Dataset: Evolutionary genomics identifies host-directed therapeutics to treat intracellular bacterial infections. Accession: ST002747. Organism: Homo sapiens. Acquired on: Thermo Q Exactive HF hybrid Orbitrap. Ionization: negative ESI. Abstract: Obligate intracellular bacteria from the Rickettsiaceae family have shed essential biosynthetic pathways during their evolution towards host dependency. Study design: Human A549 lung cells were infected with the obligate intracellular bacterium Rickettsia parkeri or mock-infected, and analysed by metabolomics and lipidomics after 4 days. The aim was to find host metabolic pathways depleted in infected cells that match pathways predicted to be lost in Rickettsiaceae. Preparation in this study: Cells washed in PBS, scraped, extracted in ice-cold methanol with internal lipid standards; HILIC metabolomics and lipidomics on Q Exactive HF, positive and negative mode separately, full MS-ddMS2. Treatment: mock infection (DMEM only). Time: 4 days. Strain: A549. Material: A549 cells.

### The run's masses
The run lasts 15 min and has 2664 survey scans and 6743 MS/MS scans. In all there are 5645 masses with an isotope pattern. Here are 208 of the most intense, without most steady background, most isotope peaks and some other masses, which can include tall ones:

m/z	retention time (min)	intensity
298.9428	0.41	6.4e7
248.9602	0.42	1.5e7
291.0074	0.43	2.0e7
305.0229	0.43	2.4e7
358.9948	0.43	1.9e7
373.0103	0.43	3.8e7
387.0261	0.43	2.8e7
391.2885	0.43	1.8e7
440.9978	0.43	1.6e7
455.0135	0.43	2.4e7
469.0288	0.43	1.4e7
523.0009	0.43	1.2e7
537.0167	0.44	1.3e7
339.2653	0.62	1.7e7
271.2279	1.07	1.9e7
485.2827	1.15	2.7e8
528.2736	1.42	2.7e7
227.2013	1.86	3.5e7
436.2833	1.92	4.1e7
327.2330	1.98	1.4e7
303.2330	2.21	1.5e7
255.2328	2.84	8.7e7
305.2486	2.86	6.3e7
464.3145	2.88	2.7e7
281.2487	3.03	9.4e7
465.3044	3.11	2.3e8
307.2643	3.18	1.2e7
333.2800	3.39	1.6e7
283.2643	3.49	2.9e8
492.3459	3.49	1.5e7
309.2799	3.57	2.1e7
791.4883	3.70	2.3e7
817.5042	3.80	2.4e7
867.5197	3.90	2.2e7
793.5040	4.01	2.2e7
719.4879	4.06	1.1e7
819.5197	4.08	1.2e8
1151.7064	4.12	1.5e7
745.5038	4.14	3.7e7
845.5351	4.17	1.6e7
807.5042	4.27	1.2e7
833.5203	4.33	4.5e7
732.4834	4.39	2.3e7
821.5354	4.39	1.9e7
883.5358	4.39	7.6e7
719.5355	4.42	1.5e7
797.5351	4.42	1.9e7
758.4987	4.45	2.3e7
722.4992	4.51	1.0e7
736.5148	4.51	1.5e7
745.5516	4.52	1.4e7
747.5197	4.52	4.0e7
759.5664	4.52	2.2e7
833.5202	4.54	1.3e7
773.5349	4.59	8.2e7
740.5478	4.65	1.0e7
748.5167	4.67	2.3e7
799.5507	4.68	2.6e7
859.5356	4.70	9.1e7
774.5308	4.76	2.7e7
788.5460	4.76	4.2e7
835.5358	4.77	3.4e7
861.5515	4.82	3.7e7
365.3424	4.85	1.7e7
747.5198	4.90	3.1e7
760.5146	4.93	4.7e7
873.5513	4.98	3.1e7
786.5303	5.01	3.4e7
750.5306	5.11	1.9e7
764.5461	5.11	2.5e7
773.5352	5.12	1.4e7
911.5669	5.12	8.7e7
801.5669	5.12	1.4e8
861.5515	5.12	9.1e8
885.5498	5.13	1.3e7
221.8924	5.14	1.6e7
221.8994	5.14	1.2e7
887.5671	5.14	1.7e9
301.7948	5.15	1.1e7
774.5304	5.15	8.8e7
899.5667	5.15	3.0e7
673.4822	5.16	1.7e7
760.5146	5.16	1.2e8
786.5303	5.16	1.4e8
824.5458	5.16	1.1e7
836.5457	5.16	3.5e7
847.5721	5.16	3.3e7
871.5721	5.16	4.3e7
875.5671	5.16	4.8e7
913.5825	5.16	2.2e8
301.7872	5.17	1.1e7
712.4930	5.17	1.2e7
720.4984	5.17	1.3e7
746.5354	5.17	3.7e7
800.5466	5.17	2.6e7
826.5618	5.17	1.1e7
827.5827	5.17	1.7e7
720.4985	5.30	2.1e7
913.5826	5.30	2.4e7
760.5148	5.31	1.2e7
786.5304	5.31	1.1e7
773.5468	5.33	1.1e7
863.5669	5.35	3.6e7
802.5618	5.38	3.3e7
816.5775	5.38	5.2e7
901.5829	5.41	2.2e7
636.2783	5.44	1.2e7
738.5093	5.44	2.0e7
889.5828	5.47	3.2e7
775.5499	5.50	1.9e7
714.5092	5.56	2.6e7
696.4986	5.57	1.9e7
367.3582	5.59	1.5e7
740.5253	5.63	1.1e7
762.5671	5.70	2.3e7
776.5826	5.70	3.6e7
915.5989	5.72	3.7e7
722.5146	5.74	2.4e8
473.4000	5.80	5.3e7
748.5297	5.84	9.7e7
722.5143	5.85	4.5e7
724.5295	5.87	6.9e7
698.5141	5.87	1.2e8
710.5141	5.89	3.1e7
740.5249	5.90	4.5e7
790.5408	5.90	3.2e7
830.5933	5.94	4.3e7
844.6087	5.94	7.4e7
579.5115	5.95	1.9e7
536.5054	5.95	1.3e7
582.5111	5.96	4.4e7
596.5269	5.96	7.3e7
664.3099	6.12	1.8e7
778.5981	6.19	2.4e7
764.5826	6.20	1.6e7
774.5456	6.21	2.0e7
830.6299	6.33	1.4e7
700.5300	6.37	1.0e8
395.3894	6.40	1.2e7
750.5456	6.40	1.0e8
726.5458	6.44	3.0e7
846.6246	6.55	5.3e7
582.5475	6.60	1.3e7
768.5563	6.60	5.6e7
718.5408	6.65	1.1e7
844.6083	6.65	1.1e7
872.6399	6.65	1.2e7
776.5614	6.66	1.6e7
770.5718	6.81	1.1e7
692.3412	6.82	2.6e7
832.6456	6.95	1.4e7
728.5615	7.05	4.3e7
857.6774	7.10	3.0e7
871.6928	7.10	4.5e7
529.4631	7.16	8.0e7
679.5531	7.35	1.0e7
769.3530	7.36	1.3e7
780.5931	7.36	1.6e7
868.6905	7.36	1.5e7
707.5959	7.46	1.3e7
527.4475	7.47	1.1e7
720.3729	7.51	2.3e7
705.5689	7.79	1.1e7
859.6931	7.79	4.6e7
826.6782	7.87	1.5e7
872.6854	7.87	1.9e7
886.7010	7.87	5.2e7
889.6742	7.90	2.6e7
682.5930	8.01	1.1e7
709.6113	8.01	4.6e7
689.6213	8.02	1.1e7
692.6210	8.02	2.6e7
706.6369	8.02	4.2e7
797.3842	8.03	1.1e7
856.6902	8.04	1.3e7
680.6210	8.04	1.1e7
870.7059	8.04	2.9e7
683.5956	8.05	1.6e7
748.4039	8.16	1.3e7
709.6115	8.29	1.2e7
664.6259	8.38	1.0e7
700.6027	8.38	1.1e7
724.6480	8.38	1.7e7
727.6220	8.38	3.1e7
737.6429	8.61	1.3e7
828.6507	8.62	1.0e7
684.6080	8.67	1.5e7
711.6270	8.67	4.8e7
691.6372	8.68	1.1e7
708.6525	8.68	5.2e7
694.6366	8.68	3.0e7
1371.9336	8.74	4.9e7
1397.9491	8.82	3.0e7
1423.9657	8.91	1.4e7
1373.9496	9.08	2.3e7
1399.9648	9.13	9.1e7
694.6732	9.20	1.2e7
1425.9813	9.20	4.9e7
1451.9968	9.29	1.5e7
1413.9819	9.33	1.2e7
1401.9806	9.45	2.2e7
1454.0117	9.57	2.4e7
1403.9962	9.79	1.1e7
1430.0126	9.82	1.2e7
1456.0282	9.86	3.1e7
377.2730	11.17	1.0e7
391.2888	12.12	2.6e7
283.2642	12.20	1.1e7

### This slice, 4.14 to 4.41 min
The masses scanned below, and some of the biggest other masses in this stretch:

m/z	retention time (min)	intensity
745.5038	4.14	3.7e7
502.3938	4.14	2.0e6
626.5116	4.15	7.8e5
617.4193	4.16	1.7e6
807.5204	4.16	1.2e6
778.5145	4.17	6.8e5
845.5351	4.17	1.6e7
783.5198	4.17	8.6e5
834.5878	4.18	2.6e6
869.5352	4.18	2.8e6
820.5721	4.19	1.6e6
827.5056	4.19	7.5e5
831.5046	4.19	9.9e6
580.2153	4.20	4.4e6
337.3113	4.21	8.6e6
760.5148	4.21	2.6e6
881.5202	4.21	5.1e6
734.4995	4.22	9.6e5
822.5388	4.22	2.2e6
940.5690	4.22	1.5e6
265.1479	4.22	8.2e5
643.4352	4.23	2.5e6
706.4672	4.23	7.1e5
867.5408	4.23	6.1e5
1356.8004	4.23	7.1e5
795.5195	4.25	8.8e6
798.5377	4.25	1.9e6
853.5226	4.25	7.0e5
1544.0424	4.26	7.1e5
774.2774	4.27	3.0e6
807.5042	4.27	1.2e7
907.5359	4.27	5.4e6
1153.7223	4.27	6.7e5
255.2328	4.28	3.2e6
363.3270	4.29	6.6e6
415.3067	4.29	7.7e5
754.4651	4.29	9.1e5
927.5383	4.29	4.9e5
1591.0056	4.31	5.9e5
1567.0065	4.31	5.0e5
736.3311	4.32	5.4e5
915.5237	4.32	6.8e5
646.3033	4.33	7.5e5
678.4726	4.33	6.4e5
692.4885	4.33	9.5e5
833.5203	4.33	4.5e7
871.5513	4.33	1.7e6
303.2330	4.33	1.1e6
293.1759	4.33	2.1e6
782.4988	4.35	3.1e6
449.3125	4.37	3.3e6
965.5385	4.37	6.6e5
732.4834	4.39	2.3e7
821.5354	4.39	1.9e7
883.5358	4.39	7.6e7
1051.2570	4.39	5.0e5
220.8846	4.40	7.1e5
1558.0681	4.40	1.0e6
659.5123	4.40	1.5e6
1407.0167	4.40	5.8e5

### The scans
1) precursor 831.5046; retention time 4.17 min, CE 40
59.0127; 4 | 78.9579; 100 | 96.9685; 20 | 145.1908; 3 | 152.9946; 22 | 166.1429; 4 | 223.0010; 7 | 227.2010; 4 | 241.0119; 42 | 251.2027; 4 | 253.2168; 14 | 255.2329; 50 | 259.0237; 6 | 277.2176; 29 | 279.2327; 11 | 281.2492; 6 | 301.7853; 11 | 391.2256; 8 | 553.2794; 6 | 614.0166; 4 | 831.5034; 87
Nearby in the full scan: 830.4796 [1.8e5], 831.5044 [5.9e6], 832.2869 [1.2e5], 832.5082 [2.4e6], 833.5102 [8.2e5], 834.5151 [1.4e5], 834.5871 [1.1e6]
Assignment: [M-H]- of PI 34:3, C43H77O13P (rule-based lipid annotation).
Assigned peaks:
  831.5034 = C43H76O13P- precursor
  391.2256 = C19H36O6P-
  279.2327 = C18H31O2-
  277.2176 = C18H29O2-
  259.0237 = C13H7O6-
  255.2329 = C16H31O2-
  253.2168 = C16H29O2-
  241.0119 = C6H10O8P-
  227.2010 = C14H27O2-
  223.0010 = C6H8O7P-
  152.9946 = C3H6O5P-

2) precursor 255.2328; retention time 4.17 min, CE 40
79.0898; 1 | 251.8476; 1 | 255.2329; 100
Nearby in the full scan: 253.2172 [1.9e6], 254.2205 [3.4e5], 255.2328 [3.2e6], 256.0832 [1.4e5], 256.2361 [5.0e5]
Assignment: Best ion formula, uncertain: C16H31O2-. A better scan would help confirm this.

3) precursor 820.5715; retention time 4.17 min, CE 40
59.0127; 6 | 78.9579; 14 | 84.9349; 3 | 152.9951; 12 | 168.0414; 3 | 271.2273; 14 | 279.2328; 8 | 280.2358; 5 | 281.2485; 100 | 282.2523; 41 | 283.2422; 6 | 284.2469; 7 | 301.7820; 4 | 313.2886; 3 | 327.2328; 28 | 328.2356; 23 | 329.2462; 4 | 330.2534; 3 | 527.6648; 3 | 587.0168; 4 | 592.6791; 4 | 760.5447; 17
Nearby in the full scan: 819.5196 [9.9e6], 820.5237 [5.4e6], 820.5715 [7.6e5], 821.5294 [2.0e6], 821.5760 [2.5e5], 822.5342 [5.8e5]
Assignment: A weak lead: PC 34:1;O, C42H82NO9P, [M+HCOO]-. Estimated probability 0.51. The spectrum may be mixed.
Assigned peaks:
  327.2328 = C22H31O2-
  283.2422 = C21H31-
  281.2485 = C18H33O2-
  279.2328 = C18H31O2-
  271.2273 = C16H31O3-
  152.9951 = C3H6O5P-

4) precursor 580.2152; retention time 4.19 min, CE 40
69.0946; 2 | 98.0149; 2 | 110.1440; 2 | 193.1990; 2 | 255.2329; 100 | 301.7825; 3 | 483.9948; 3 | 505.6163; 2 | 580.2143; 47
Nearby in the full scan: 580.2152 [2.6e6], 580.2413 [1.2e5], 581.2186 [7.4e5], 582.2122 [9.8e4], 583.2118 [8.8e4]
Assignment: Formula candidates: C26H34N3O12-, score 0.09.

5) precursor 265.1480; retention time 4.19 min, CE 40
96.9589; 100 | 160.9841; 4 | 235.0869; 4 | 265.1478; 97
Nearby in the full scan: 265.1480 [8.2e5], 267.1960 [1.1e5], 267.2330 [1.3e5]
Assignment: The ion is C12H25O4S-. A better scan would help confirm this.

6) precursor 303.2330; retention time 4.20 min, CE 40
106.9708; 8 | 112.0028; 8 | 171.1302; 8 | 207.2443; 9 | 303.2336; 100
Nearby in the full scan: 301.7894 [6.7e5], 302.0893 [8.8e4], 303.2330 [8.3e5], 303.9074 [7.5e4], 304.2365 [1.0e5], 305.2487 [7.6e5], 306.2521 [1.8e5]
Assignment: Best ion formula, uncertain: C20H31O2-. A better scan would help confirm this.

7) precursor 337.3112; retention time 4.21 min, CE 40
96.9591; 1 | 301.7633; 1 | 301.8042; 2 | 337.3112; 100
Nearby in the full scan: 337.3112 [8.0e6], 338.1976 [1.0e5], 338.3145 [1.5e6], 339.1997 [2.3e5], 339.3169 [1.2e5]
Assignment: Best ion formula, uncertain: C22H41O2-. A better scan would help confirm this.

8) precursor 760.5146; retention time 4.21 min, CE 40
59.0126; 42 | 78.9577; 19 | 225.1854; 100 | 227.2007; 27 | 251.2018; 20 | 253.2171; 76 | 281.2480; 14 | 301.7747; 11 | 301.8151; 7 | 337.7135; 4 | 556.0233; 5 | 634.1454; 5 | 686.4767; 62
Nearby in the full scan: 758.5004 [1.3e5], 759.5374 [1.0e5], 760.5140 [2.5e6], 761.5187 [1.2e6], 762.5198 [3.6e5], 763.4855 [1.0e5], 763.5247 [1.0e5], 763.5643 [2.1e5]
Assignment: Level 3: PC 14:1_16:1 | C38H72NO8P | [M+CH3COO]-.
Assigned peaks:
  686.4767 = C37H69NO8P-
  281.2480 = C18H33O2-
  253.2171 = C16H29O2-
  251.2018 = C16H27O2-
  227.2007 = C14H27O2-
  225.1854 = C14H25O2-

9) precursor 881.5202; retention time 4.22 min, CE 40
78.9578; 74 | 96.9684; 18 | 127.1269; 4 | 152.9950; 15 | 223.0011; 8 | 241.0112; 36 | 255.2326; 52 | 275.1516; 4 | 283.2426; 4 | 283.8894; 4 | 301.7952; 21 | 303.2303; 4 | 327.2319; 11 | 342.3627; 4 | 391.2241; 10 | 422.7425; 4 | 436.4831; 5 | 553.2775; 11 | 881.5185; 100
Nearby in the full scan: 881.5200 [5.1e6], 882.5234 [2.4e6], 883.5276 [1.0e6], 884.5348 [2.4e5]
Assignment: Lipid: PI 16:0_22:6 (C47H79O13P, [M-H]-). Double-bond positions are not determined.
Assigned peaks:
  881.5185 = C47H78O13P- precursor
  553.2775 = C25H46O11P-
  391.2241 = C19H36O6P-
  327.2319 = C22H31O2-
  283.2426 = C21H31-
  255.2326 = C16H31O2-
  241.0112 = C6H10O8P-
  223.0011 = C6H8O7P-
  152.9950 = C3H6O5P-

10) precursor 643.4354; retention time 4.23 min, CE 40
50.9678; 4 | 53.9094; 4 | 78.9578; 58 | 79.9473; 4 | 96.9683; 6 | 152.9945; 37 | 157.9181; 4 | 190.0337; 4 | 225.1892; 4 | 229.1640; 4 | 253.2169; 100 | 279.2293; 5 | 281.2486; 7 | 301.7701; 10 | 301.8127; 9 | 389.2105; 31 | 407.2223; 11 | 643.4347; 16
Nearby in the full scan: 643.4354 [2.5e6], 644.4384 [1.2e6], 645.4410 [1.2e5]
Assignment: Level 3: PA 16:1_16:1 | C35H65O8P | [M-H]-.
Assigned peaks:
  643.4347 = C35H64O8P- precursor
  281.2486 = C18H33O2-
  253.2169 = C16H29O2-

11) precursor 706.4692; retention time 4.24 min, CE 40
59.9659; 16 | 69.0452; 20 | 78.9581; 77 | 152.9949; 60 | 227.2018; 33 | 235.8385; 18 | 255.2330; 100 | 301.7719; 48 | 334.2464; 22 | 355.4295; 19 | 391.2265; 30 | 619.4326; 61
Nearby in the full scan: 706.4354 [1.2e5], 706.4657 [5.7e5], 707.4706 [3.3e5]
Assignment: Level 3: PS 14:0_16:0 | C36H70NO10P | [M-H]-. Branching and the place of the chain on the backbone are not determined.
Assigned peaks:
  619.4326 = C33H64O8P-
  255.2330 = C16H31O2-
  227.2018 = C14H27O2-
  152.9949 = C3H6O5P-
  78.9581 = O3P-

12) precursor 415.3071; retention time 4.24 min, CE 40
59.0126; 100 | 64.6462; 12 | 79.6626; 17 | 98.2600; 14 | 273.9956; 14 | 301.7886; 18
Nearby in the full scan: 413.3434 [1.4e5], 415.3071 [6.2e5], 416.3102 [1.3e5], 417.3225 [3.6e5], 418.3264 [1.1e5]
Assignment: Best ion formula, uncertain: C23H43O6-.

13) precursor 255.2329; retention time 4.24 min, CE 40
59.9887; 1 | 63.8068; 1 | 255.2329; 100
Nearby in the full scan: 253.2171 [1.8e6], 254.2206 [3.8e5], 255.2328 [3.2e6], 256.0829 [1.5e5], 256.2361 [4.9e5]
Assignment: Best ion formula, uncertain: C16H31O2-. A better scan would help confirm this.

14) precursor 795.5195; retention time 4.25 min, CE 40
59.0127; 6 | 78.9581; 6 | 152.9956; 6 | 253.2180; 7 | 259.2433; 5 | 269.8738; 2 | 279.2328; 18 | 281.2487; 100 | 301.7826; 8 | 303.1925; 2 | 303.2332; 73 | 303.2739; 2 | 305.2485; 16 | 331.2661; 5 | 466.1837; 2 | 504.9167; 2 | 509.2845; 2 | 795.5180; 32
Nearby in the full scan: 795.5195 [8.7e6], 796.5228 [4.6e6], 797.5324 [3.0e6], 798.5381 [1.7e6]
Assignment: Lipid: PG 18:1_20:4 (C44H77O10P, [M-H]-). Chain lengths come from the fragments; sn-positions and double-bond positions are open.
Assigned peaks:
  795.5180 = C44H76O10P- precursor
  305.2485 = C20H33O2-
  303.2332 = C20H31O2-
  281.2487 = C18H33O2-
  279.2328 = C18H31O2-
  259.2433 = C19H31-
  152.9956 = C3H6O5P-
  78.9581 = O3P-

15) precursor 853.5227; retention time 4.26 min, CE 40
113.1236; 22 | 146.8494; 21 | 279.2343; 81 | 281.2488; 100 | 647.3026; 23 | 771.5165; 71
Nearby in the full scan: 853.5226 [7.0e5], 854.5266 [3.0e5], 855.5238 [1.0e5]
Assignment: Best ion formula, uncertain: C46H78O12P-.
Assigned peaks:
  771.5165 = C42H76O10P-
  281.2488 = C18H33O2-

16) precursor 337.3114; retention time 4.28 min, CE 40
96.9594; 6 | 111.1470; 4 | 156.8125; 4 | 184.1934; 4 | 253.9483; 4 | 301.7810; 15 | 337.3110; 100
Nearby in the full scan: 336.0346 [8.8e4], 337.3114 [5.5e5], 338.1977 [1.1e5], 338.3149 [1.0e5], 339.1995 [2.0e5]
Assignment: The ion is C22H41O2-. A better scan would help confirm this.

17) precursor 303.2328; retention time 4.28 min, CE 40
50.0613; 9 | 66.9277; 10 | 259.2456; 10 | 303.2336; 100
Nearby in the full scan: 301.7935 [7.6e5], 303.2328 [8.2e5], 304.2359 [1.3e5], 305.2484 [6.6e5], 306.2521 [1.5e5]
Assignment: The ion is C20H31O2-. A better scan would help confirm this.

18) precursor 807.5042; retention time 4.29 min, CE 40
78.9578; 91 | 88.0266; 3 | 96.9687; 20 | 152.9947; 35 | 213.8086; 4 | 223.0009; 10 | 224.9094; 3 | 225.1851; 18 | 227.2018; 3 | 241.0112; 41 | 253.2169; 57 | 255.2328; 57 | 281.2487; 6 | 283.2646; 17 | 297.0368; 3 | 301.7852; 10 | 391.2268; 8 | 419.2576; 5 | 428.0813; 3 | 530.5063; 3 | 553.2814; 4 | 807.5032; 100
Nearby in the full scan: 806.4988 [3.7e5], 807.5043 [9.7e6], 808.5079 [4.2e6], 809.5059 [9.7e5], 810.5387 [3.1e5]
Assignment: Fragments are those of a phosphatidylinositol. Mass fits PI 16:0_16:1, C41H77O13P, as [M-H]-.
Assigned peaks:
  807.5032 = C41H76O13P- precursor
  419.2576 = C28H35O3-
  391.2268 = C26H31O3-
  283.2646 = C18H35O2-
  281.2487 = C18H33O2-
  255.2328 = C16H31O2-
  253.2169 = C16H29O2-
  241.0112 = C6H10O8P-
  225.1851 = C14H25O2-
  223.0009 = C6H8O7P-
  152.9947 = C3H6O5P-
  96.9687 = H2O4P-

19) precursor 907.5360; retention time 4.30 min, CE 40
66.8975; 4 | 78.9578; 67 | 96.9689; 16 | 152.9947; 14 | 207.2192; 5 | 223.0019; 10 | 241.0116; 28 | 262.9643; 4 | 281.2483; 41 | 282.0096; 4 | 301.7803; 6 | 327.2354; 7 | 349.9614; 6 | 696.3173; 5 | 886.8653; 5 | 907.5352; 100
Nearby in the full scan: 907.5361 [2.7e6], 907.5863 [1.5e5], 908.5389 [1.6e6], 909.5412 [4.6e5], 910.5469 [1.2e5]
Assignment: The ion is C49H80O13P-. Estimated probability 0.98.
Assigned peaks:
  907.5352 = C49H80O13P- precursor
  281.2483 = C18H33O2-
  241.0116 = C6H10O8P-
  223.0019 = C6H8O7P-
  152.9947 = C3H6O5P-
  96.9689 = H2O4P-

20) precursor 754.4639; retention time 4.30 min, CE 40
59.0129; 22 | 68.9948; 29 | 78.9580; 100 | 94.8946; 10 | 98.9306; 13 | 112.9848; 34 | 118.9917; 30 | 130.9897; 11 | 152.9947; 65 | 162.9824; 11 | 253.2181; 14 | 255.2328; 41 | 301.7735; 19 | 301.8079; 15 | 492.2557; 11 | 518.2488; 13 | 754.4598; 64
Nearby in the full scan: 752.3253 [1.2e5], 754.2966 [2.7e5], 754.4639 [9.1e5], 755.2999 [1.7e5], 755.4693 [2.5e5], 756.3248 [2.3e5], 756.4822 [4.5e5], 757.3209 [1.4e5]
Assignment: A weak lead: PS 32:1, C38H72NO10P, [M+Na-2H]-. Another ion of the same compound would help confirm this. Estimated probability 0.65.
Assigned peaks:
  754.4598 = C38H70NNaO10P- precursor
  518.2488 = C22H42NNaO9P-
  255.2328 = C16H31O2-
  130.9897 = C4H4O3P-
  112.9848 = C2H2NaO4-
  78.9580 = O3P-
  68.9948 = CH2NaO2-
  59.0129 = C2H3O2-

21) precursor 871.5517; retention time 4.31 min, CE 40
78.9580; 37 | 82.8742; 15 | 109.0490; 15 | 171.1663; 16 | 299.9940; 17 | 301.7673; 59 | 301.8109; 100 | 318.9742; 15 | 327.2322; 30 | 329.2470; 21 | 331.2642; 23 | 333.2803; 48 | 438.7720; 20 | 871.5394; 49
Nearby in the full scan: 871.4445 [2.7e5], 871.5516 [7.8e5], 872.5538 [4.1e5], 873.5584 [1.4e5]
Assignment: The ion is C50H80O10P-.

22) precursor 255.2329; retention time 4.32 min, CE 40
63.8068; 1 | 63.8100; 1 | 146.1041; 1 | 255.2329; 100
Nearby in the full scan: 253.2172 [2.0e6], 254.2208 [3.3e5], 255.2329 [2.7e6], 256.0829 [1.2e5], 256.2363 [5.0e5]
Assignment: Best ion formula, uncertain: C16H31O2-. A better scan would help confirm this.

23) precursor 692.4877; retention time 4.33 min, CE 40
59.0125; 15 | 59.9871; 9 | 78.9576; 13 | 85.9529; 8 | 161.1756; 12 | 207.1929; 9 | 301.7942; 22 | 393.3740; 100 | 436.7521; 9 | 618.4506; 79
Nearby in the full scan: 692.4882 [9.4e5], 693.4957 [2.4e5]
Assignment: Formula candidates: C38H66N3O8-, score 0.08.

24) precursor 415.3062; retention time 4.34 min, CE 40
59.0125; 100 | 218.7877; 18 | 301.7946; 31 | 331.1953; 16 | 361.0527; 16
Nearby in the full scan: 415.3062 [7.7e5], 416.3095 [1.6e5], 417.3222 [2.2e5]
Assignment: Best ion formula, uncertain: C23H43O6-. A better scan would help confirm this.

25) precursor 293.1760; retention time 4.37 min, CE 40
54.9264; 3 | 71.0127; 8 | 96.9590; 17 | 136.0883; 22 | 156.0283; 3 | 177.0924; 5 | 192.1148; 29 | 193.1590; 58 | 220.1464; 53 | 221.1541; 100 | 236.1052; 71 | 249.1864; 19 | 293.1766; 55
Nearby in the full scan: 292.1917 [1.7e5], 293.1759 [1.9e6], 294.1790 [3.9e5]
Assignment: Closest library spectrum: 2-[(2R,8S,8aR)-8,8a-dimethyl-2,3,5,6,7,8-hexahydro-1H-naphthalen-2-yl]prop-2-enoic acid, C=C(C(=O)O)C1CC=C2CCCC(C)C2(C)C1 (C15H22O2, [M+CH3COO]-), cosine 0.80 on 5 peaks; too weak to name it. Formula candidates: C17H25O4-, score 0.88. Under C17H25O4-: fragments: 249.1864 C16H25O2-, 221.1541 C14H21O2-, 193.1590 C13H21O-, 177.0924 C11H13O2-. Losses from the precursor: CO2 to 249.1864.

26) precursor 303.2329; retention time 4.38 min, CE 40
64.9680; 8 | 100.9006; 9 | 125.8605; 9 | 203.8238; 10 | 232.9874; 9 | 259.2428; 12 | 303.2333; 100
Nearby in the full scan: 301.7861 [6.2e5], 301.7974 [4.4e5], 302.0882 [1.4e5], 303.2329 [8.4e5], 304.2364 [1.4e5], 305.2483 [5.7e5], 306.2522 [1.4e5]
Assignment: The ion is C20H31O2-. A better scan would help confirm this.

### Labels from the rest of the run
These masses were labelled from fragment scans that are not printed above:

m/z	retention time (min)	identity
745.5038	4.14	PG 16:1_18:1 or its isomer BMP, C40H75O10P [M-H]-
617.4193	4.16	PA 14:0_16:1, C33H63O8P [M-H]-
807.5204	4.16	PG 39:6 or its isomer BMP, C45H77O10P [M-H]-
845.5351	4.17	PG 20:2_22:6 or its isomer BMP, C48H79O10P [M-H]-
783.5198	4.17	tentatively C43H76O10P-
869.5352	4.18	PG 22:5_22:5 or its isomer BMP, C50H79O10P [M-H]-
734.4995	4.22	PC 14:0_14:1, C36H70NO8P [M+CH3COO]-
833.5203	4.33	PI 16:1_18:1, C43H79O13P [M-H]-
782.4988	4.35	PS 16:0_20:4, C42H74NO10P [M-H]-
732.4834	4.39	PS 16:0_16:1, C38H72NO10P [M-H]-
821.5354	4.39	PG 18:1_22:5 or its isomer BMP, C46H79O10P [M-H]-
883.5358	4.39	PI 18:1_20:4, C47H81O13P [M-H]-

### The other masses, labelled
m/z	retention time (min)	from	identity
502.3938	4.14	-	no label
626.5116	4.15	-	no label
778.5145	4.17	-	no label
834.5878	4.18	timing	probably [M+CH3COO]- of the molecule that gives 820.5721 (tentatively PC 34:1;O)
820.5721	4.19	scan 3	tentatively PC 34:1;O, C42H82NO9P [M+HCOO]- (the spectrum may be mixed)
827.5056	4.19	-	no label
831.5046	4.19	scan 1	PI 34:3, C43H77O13P [M-H]-
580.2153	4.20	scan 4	no label
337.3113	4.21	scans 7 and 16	tentatively C22H41O2-
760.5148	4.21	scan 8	PC 14:1_16:1, C38H72NO8P [M+CH3COO]-
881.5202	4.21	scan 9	PI 16:0_22:6, C47H79O13P [M-H]-
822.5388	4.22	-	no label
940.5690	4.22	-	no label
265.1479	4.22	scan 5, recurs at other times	probably C12H25O4S- (perhaps background, or a peak's tail)
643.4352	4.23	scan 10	PA 16:1_16:1, C35H65O8P [M-H]-
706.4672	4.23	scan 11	PS 14:0_16:0, C36H70NO10P [M-H]-
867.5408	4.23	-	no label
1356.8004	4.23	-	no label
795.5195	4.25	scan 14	PG 18:1_20:4 or its isomer BMP, C44H77O10P [M-H]-
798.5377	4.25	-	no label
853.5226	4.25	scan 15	tentatively C46H78O12P-
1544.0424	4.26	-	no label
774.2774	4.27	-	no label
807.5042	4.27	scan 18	PI 16:0_16:1, C41H77O13P [M-H]-
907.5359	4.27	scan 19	C49H80O13P-
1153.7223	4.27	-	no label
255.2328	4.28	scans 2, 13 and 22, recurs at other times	tentatively C16H31O2- (perhaps background, or a peak's tail)
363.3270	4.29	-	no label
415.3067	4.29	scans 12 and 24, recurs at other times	tentatively C23H43O6- (perhaps background, or a peak's tail)
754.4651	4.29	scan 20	tentatively PS 32:1, C38H72NO10P [M+Na-2H]-
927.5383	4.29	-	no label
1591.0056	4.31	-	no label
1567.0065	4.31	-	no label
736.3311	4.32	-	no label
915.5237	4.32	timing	probably [M-H+CH3COONa]- of the molecule that gives 833.5203 (PI 16:1_18:1)
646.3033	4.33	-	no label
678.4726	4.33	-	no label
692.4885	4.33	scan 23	no label
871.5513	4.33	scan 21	probably C50H80O10P-
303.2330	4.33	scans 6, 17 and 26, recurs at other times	tentatively C20H31O2- (perhaps background, or a peak's tail)
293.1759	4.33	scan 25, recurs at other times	no label (perhaps background, or a peak's tail)
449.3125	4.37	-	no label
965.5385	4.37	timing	probably [M-H+CH3COONa]- of the molecule that gives 883.5358 (PI 18:1_20:4)
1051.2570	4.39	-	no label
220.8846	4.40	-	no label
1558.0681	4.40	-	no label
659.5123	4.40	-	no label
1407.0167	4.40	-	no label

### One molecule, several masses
- At 4.19 min, 2 masses probably come from one molecule, tentatively PC 34:1;O (C42H82NO9P): 820.5721 [M+HCOO]- and 834.5878 [M+CH3COO]-.
- At 4.33 min, 2 masses probably come from one molecule, PI 16:1_18:1 (C43H79O13P): 833.5203 [M-H]- and 915.5237 [M-H+CH3COONa]-.
- At 4.39 min, 2 masses probably come from one molecule, PI 18:1_20:4 (C47H81O13P): 883.5358 [M-H]- and 965.5385 [M-H+CH3COONa]-.